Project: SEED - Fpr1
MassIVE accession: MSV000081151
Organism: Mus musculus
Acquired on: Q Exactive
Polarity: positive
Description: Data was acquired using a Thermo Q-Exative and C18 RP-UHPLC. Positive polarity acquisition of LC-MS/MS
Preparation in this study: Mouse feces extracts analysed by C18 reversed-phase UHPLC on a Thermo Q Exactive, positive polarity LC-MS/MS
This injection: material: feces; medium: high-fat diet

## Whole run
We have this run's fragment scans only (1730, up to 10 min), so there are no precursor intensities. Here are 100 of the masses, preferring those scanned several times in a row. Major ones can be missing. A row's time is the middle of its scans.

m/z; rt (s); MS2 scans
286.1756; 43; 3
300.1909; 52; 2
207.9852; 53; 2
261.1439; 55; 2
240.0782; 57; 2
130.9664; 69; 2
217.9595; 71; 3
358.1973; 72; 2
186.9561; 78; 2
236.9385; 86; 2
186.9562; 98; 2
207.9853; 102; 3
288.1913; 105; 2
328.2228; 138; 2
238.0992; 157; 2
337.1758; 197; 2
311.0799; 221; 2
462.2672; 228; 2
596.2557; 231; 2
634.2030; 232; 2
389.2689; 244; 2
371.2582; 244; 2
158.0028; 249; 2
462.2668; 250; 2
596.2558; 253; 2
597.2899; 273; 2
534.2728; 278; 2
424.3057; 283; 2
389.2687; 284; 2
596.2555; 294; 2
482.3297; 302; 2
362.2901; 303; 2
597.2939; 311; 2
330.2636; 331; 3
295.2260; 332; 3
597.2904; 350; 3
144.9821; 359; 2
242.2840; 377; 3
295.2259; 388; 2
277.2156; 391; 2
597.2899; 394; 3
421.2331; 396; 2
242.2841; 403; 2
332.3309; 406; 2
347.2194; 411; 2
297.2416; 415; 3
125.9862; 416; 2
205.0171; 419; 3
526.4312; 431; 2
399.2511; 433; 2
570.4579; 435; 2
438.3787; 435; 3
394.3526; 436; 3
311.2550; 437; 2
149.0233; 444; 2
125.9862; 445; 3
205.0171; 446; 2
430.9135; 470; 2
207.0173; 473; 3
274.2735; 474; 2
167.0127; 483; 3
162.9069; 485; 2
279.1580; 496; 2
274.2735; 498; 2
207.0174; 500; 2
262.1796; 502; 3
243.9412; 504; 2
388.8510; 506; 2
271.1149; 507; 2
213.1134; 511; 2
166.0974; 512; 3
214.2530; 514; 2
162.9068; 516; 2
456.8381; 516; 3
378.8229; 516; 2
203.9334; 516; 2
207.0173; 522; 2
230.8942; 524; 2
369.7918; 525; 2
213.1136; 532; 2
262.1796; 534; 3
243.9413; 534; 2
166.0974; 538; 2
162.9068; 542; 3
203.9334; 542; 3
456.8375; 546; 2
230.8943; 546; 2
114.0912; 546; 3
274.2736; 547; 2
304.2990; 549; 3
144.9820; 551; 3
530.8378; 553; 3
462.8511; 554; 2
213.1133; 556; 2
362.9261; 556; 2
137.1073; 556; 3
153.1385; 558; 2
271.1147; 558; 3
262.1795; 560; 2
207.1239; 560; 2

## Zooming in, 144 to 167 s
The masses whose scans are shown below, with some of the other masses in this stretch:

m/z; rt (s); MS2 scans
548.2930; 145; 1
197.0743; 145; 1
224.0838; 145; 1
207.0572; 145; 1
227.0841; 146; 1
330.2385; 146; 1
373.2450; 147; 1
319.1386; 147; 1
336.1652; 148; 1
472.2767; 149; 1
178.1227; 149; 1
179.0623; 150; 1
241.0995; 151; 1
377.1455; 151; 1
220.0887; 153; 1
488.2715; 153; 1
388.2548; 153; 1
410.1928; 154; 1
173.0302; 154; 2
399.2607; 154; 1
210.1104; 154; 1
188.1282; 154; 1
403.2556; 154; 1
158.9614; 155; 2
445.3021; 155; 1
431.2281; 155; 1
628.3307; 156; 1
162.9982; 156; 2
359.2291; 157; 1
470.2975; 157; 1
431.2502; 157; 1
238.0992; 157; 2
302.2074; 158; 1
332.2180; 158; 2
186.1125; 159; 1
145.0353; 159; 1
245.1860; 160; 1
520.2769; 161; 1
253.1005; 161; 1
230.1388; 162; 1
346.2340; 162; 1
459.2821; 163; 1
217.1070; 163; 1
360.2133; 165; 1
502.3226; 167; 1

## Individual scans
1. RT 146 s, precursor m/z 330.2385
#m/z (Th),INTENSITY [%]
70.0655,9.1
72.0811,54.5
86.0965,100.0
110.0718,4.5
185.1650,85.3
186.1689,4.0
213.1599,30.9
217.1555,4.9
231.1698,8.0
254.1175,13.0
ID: Ion C16H32N3O4+, likely [M+H]+ of C16H31N3O4; structure open.
Chance of each structure for C16H31N3O4 [M+H]+:
  Leu-Val-Val, CC(C)CC(N)C(=O)NC(C(=O)NC(C(=O)O)C(C)C)C(C)C (11%)
  Ile-Val-Val, CCC(C)C(N)C(=O)NC(C(=O)NC(C(=O)O)C(C)C)C(C)C (5%)
  Val-Ile-Val, CCC(C)C(NC(=O)C(N)C(C)C)C(=O)NC(C(=O)O)C(C)C (5%)
  Val-Leu-Val, CC(C)CC(NC(=O)C(N)C(C)C)C(=O)NC(C(=O)O)C(C)C (3%)
  other (76%)
Peak assignments:
  231.1698: C11H23N2O3+
  217.1555: C10H21N2O3+
  213.1599: C11H21N2O2+
  185.1650: C10H21N2O+
  110.0718: C5H8N3+
  86.0965: C5H12N+
  72.0811: C4H10N+
  70.0655: C4H8N+

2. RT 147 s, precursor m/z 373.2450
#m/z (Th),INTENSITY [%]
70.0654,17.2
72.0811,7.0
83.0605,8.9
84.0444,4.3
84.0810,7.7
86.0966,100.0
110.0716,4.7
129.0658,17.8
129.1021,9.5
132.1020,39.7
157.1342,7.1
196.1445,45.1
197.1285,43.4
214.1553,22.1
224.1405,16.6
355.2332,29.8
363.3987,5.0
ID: Ion C17H33N4O5+, likely [M+H]+ of C17H32N4O5; structure open.
Chance of each structure for C17H32N4O5 [M+H]+:
  Gln-Ile-Leu, CCC(C)C(NC(=O)C(N)CCC(N)=O)C(=O)NC(CC(C)C)C(=O)O (8%)
  Gln-Leu-Ile, CCC(C)C(NC(=O)C(CC(C)C)NC(=O)C(N)CCC(N)=O)C(=O)O (5%)
  Gln-Leu-Leu, CC(C)CC(NC(=O)C(CC(C)C)NC(=O)C(N)CCC(N)=O)C(=O)O (5%)
  other (82%)
Peak assignments:
  355.2332: C17H31N4O4+
  224.1405: C13H20O3+•
  214.1553: C10H20N3O2+
  197.1285: C10H17N2O2+
  196.1445: C10H18N3O+
  157.1342: C8H17N2O+
  132.1020: C6H14NO2+
  129.1021: C6H13N2O+
  129.0658: C5H9N2O2+
  110.0716: C5H8N3+
  86.0966: C5H12N+
  84.0810: C5H10N+
  84.0444: C4H6NO+
  83.0605: C4H7N2+
  72.0811: C4H10N+
  70.0654: C4H8N+

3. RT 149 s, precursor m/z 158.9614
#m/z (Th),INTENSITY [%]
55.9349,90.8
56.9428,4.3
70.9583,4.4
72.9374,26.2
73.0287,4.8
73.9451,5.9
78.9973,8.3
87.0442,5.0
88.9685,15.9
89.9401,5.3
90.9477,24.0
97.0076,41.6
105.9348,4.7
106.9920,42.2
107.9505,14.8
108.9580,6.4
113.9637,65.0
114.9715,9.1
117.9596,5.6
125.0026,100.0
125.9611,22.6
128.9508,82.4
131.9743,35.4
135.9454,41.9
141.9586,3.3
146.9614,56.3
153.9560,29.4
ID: Reads as salt cluster ion.

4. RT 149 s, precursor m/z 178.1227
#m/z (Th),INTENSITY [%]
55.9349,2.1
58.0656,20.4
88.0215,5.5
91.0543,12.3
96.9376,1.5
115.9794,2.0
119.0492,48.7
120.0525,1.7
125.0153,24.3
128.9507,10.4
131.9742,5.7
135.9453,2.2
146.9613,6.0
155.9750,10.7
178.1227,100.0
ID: Ion C11H16NO+, likely [M+H]+ of C11H15NO; structure open. A better scan would help confirm this.
Peak assignments:
  178.1227: C11H16NO+ precursor
  119.0492: C8H7O+
  91.0543: C7H7+
  58.0656: C3H8N+

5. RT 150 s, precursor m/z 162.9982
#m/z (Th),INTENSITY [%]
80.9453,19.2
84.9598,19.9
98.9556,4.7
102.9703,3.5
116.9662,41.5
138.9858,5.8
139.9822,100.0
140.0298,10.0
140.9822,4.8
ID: Reads as inorganic or metal-containing ion.

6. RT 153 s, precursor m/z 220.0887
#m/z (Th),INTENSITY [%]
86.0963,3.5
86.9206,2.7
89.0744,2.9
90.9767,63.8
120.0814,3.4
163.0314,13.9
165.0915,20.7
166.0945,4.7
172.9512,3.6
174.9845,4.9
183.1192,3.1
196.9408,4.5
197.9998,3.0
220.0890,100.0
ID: Ion formula C13H15ClN+; adduct and structure open. This ion alone may not settle the call.

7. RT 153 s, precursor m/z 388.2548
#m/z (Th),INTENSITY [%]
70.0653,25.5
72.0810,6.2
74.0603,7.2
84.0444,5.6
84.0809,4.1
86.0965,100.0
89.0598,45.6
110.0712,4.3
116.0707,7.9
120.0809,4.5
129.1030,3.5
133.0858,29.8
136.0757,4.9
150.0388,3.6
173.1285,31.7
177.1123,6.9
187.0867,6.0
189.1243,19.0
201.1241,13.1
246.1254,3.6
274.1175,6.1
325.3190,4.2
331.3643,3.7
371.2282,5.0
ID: Ion formula C16H38NO9+; adduct and structure open. A better scan would help confirm this.
Peak assignments:
  371.2282: C16H35O9+
  177.1123: C8H17O4+
  133.0858: C6H13O3+
  89.0598: C4H9O2+

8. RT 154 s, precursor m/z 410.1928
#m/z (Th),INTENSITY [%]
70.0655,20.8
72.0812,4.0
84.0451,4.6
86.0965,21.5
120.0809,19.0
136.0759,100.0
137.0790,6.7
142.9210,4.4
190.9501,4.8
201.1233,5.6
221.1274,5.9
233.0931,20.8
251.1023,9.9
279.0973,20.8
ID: Tentatively Tyr-Ile-Asp, CCC(C)C(NC(=O)C(N)Cc1ccc(O)cc1)C(=O)NC(CC(=O)O)C(=O)O or a related isomer (C19H27N3O7, [M+H]+).
Peak assignments:
  279.0973: C13H15N2O5+
  251.1023: C12H15N2O4+
  233.0931: C12H13N2O3+
  201.1233: C9H17N2O3+
  136.0759: C8H10NO+
  120.0809: C8H10N+
  86.0965: C5H12N+
  84.0451: C4H6NO+
  70.0655: C4H8N+

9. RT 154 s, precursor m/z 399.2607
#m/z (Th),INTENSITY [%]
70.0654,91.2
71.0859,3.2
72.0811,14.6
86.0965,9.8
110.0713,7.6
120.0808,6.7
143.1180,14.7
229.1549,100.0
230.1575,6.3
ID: Tentatively CCC(C)C(NC(=O)C1CCCN1C(=O)C(NC(=O)C(C)N)C(C)C)C(=O)O or a related isomer (C19H34N4O5, [M+H]+).
Chance of each structure for C19H34N4O5 [M+H]+:
  CCC(C)C(NC(=O)C1CCCN1C(=O)C(NC(=O)C(C)N)C(C)C)C(=O)O (36%)
  CC(C)CC(NC(=O)C1CCCN1C(=O)C(NC(=O)C(C)N)C(C)C)C(=O)O (in silico) (3%)
  other (61%)
Peak assignments:
  229.1549: C11H21N2O3+
  143.1180: C7H15N2O+
  120.0808: C8H10N+
  110.0713: C5H8N3+
  86.0965: C5H12N+
  72.0811: C4H10N+
  70.0654: C4H8N+

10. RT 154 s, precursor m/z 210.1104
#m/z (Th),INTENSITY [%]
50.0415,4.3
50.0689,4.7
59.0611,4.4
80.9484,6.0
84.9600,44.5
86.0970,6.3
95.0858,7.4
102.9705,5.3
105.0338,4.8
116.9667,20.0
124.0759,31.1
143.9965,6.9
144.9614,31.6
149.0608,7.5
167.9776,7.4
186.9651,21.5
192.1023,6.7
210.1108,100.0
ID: Reads as inorganic or metal-containing ion. A better scan would help confirm this.

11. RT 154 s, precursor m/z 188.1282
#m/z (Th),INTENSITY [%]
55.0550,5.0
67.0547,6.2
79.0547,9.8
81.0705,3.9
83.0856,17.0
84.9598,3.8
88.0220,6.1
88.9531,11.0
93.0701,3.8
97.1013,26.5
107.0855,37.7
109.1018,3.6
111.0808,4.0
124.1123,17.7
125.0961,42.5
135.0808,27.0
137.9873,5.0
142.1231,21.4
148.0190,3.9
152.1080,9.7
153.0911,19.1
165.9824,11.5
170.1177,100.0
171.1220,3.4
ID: Tentatively 9-amino-9-oxononanoic acid, NC(=O)CCCCCCCC(=O)O (C9H17NO3, [M+H]+).
Chance of each structure for C9H17NO3 [M+H]+:
  9-amino-9-oxononanoic acid, NC(=O)CCCCCCCC(=O)O (52%)
  8-amino-7-oxononanoic acid, CC(N)C(=O)CCCCCC(=O)O (7%)
  8-amino-2-methyl-8-oxooctanoic acid, CC(CCCCCC(N)=O)C(=O)O (5%)
  other (36%)
Peak assignments:
  170.1177: C9H16NO2+
  153.0911: C9H13O2+
  152.1080: C9H14NO+
  142.1231: C8H16NO+
  135.0808: C9H11O+
  125.0961: C8H13O+
  124.1123: C8H14N+
  111.0808: C7H11O+
  107.0855: C8H11+
  97.1013: C7H13+
  83.0856: C6H11+
  79.0547: C6H7+
  67.0547: C5H7+
  55.0550: C4H7+

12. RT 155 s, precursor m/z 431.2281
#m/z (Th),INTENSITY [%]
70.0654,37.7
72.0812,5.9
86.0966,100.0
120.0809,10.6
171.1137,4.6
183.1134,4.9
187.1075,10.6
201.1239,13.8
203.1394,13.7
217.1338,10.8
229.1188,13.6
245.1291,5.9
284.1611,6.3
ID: Fragments with one fitting formula: 120.0809 C8H10N+, 86.0966 C5H12N+, 72.0812 C4H10N+, 70.0654 C4H8N+. Possible markers: 86.0966 (leucine or isoleucine immonium), 70.0654 (proline immonium). Formula candidates: C22H31N4O5+ 0.25. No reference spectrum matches.

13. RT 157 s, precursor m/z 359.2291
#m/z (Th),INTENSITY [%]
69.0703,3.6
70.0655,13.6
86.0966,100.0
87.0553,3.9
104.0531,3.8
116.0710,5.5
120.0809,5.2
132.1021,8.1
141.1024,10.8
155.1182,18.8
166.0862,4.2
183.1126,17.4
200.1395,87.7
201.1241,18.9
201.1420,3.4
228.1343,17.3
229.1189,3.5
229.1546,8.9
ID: Tentatively Asn-Leu-Ile, CCC(C)C(NC(=O)C(CC(C)C)NC(=O)C(N)CC(N)=O)C(=O)O or a related isomer (C16H30N4O5, [M+H]+).
Peak assignments:
  229.1546: C11H21N2O3+
  228.1343: C10H18N3O3+
  201.1241: C9H17N2O3+
  200.1395: C9H18N3O2+
  183.1126: C9H15N2O2+
  166.0862: C9H12NO2+
  155.1182: C8H15N2O+
  141.1024: C7H13N2O+
  132.1021: C6H14NO2+
  120.0809: C8H10N+
  116.0710: C5H10NO2+
  86.0966: C5H12N+
  70.0655: C4H8N+

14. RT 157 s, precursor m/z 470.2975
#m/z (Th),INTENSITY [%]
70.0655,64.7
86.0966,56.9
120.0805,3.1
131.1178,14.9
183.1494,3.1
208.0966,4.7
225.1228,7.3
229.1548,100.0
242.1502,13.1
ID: Tentatively CCC(C)C(NC(=O)C1CCCN1C(=O)C(CCC(N)=O)NC(=O)C(N)CC(C)C)C(=O)O or a related isomer (C22H39N5O6, [M+H]+).
Peak assignments:
  242.1502: C11H20N3O3+
  229.1548: C11H21N2O3+
  225.1228: C11H17N2O3+
  208.0966: C11H14NO3+
  131.1178: C6H15N2O+
  86.0966: C5H12N+
  70.0655: C4H8N+

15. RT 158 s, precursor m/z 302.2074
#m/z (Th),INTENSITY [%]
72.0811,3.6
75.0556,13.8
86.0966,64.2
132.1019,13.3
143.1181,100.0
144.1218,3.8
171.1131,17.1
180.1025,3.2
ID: Ion C14H28N3O4+, likely [M+H]+ of C14H27N3O4; structure open.
Chance of each structure for C14H27N3O4 [M+H]+:
  Gly-Ile-Ile, CCC(C)C(NC(=O)C(NC(=O)CN)C(C)CC)C(=O)O (17%)
  Gly-Leu-Ile, CCC(C)C(NC(=O)C(CC(C)C)NC(=O)CN)C(=O)O (5%)
  Gly-Ile-Leu, CCC(C)C(NC(=O)CN)C(=O)NC(CC(C)C)C(=O)O (4%)
  other (74%)
Peak assignments:
  171.1131: C8H15N2O2+
  143.1181: C7H15N2O+
  132.1019: C6H14NO2+
  86.0966: C5H12N+
  75.0556: C2H7N2O+

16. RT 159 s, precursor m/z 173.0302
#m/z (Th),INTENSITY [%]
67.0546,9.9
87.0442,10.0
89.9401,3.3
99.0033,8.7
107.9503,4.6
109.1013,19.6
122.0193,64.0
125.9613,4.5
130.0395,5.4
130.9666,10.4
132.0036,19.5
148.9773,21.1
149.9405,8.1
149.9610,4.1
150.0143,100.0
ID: Reads as inorganic or metal-containing ion. A better scan would help confirm this.

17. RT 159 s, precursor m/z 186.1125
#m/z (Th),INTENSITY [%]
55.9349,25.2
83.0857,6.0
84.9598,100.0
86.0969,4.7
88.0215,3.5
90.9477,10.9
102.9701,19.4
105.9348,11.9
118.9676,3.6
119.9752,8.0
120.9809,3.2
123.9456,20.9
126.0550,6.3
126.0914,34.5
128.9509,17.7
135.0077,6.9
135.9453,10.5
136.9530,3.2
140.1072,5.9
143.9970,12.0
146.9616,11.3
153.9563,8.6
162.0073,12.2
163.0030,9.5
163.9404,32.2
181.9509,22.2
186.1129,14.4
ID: Ion C9H16NO3+, likely [M+H]+ of C9H15NO3; structure open. Much of the strong signal is not assigned to this ion.

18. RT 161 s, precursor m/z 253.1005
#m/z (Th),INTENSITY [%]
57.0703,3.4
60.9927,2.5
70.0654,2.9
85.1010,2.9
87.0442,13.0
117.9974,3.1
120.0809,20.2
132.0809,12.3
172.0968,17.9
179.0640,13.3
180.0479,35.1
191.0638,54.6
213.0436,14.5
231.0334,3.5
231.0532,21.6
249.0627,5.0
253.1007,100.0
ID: Tentative composition C12H17N2O2S+. A better scan would help confirm this.
Peak assignments:
  253.1007: C12H17N2O2S+ precursor
  191.0638: C10H11N2S+
  180.0479: C9H10NOS+
  179.0640: C9H11N2S+
  132.0809: C9H10N+
  120.0809: C8H10N+
  87.0442: C4H7O2+
  85.1010: C6H13+
  70.0654: C4H8N+
  57.0703: C4H9+

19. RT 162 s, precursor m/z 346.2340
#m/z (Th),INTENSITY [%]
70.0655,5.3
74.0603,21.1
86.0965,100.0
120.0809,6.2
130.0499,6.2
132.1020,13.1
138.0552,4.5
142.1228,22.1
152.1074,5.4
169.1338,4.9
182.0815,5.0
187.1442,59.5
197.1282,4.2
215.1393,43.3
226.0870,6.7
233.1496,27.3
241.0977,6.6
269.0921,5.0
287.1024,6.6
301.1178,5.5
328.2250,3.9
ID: Ion C16H32N3O5+, likely [M+H]+ of C16H31N3O5; structure open. Class: Polypeptides.
Chance of each structure for C16H31N3O5 [M+H]+:
  Thr-Ile-Ile, CCC(C)C(NC(=O)C(NC(=O)C(N)C(C)O)C(C)CC)C(=O)O (13%)
  Thr-Ile-Leu, CCC(C)C(NC(=O)C(N)C(C)O)C(=O)NC(CC(C)C)C(=O)O (7%)
  Thr-Leu-Ile, CCC(C)C(NC(=O)C(CC(C)C)NC(=O)C(N)C(C)O)C(=O)O (5%)
  other (75%)
Peak assignments:
  233.1496: C10H21N2O4+
  215.1393: C10H19N2O3+
  197.1282: C10H17N2O2+
  187.1442: C9H19N2O2+
  182.0815: C9H12NO3+
  169.1338: C9H17N2O+
  152.1074: C9H14NO+
  142.1228: C8H16NO+
  138.0552: C7H8NO2+
  132.1020: C6H14NO2+
  130.0499: C5H8NO3+
  120.0809: C8H10N+
  86.0965: C5H12N+
  74.0603: C3H8NO+
  70.0655: C4H8N+

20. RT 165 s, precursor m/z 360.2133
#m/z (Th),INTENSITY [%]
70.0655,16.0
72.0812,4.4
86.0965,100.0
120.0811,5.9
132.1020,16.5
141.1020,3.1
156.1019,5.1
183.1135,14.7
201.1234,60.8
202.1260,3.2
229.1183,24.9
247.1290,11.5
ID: Ion C16H30N3O6+, likely [M+H]+ of C16H29N3O6; structure open.
Chance of each structure for C16H29N3O6 [M+H]+:
  Ile-Asp-Ile, CCC(C)C(N)C(=O)NC(CC(=O)O)C(=O)NC(C(=O)O)C(C)CC (13%)
  Leu-Asp-Ile, CCC(C)C(NC(=O)C(CC(=O)O)NC(=O)C(N)CC(C)C)C(=O)O (8%)
  Ile-Asp-Leu, CCC(C)C(N)C(=O)NC(CC(=O)O)C(=O)NC(CC(C)C)C(=O)O (6%)
  Leu-Asp-Leu, CC(C)CC(N)C(=O)NC(CC(=O)O)C(=O)NC(CC(C)C)C(=O)O (6%)
  other (67%)
Peak assignments:
  247.1290: C10H19N2O5+
  229.1183: C10H17N2O4+
  201.1234: C9H17N2O3+
  183.1135: C9H15N2O2+
  156.1019: C8H14NO2+
  132.1020: C6H14NO2+
  120.0811: C8H10N+
  86.0965: C5H12N+
  72.0812: C4H10N+
  70.0655: C4H8N+

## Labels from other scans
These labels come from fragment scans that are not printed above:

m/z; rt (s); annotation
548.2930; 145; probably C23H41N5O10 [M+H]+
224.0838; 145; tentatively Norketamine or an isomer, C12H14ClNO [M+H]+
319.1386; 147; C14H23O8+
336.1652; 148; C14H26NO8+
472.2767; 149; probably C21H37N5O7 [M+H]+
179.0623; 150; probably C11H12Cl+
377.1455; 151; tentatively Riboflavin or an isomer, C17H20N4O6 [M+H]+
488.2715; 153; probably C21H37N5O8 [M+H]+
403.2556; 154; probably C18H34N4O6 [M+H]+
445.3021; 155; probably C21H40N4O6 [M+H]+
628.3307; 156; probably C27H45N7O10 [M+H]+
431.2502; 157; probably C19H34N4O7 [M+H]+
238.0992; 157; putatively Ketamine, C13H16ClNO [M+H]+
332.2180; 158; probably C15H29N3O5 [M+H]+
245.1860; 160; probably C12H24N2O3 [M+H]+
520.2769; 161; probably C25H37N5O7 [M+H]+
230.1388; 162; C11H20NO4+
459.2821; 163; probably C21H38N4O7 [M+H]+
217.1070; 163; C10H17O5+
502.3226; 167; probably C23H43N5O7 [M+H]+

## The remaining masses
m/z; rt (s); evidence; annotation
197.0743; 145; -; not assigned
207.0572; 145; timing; probably [M+H-NH3]+ of the molecule that gives 224.0838 (tentatively Norketamine or an isomer)
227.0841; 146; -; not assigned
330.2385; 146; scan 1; probably C16H31N3O4 [M+H]+
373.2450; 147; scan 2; probably C17H32N4O5 [M+H]+
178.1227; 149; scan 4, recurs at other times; probably C11H15NO [M+H]+ (perhaps background, or a peak's tail)
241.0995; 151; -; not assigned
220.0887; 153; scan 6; probably C13H15ClN+
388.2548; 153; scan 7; probably C16H38NO9+
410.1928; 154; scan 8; tentatively Tyr-Ile-Asp or an isomer, C19H27N3O7 [M+H]+
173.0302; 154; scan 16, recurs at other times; probably an inorganic or metal-containing ion (perhaps background, or a peak's tail)
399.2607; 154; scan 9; tentatively CCC(C)C(NC(=O)C1CCCN1C(=O)C(NC(=O)C(C)N)C(C)C)C(=O)O or an isomer, C19H34N4O5 [M+H]+
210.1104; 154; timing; probably [M+Na]+ of the molecule that gives 188.1282 (tentatively 9-amino-9-oxononanoic acid)
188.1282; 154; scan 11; tentatively 9-amino-9-oxononanoic acid, C9H17NO3 [M+H]+
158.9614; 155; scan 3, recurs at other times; probably a salt cluster ion (perhaps background, or a peak's tail)
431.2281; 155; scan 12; not assigned
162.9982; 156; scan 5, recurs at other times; probably an inorganic or metal-containing ion (perhaps background, or a peak's tail)
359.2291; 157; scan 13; tentatively Asn-Leu-Ile or an isomer, C16H30N4O5 [M+H]+
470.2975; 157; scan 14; tentatively CCC(C)C(NC(=O)C1CCCN1C(=O)C(CCC(N)=O)NC(=O)C(N)CC(C)C)C(=O)O or an isomer, C22H39N5O6 [M+H]+
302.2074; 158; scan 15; probably C14H27N3O4 [M+H]+
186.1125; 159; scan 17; probably C9H15NO3 [M+H]+ (the spectrum may be mixed)
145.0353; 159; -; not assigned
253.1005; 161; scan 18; tentatively C12H17N2O2S+
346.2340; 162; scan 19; probably C16H31N3O5 [M+H]+
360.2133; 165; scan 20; probably C16H29N3O6 [M+H]+

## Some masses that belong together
- At 145 s, 2 masses probably come from one molecule, tentatively Norketamine or an isomer (C12H14ClNO): 224.0838 [M+H]+ and 207.0572 [M+H-NH3]+.
- At 154 s, 2 masses probably come from one molecule, tentatively 9-amino-9-oxononanoic acid (C9H17NO3): 188.1282 [M+H]+ and 210.1104 [M+Na]+.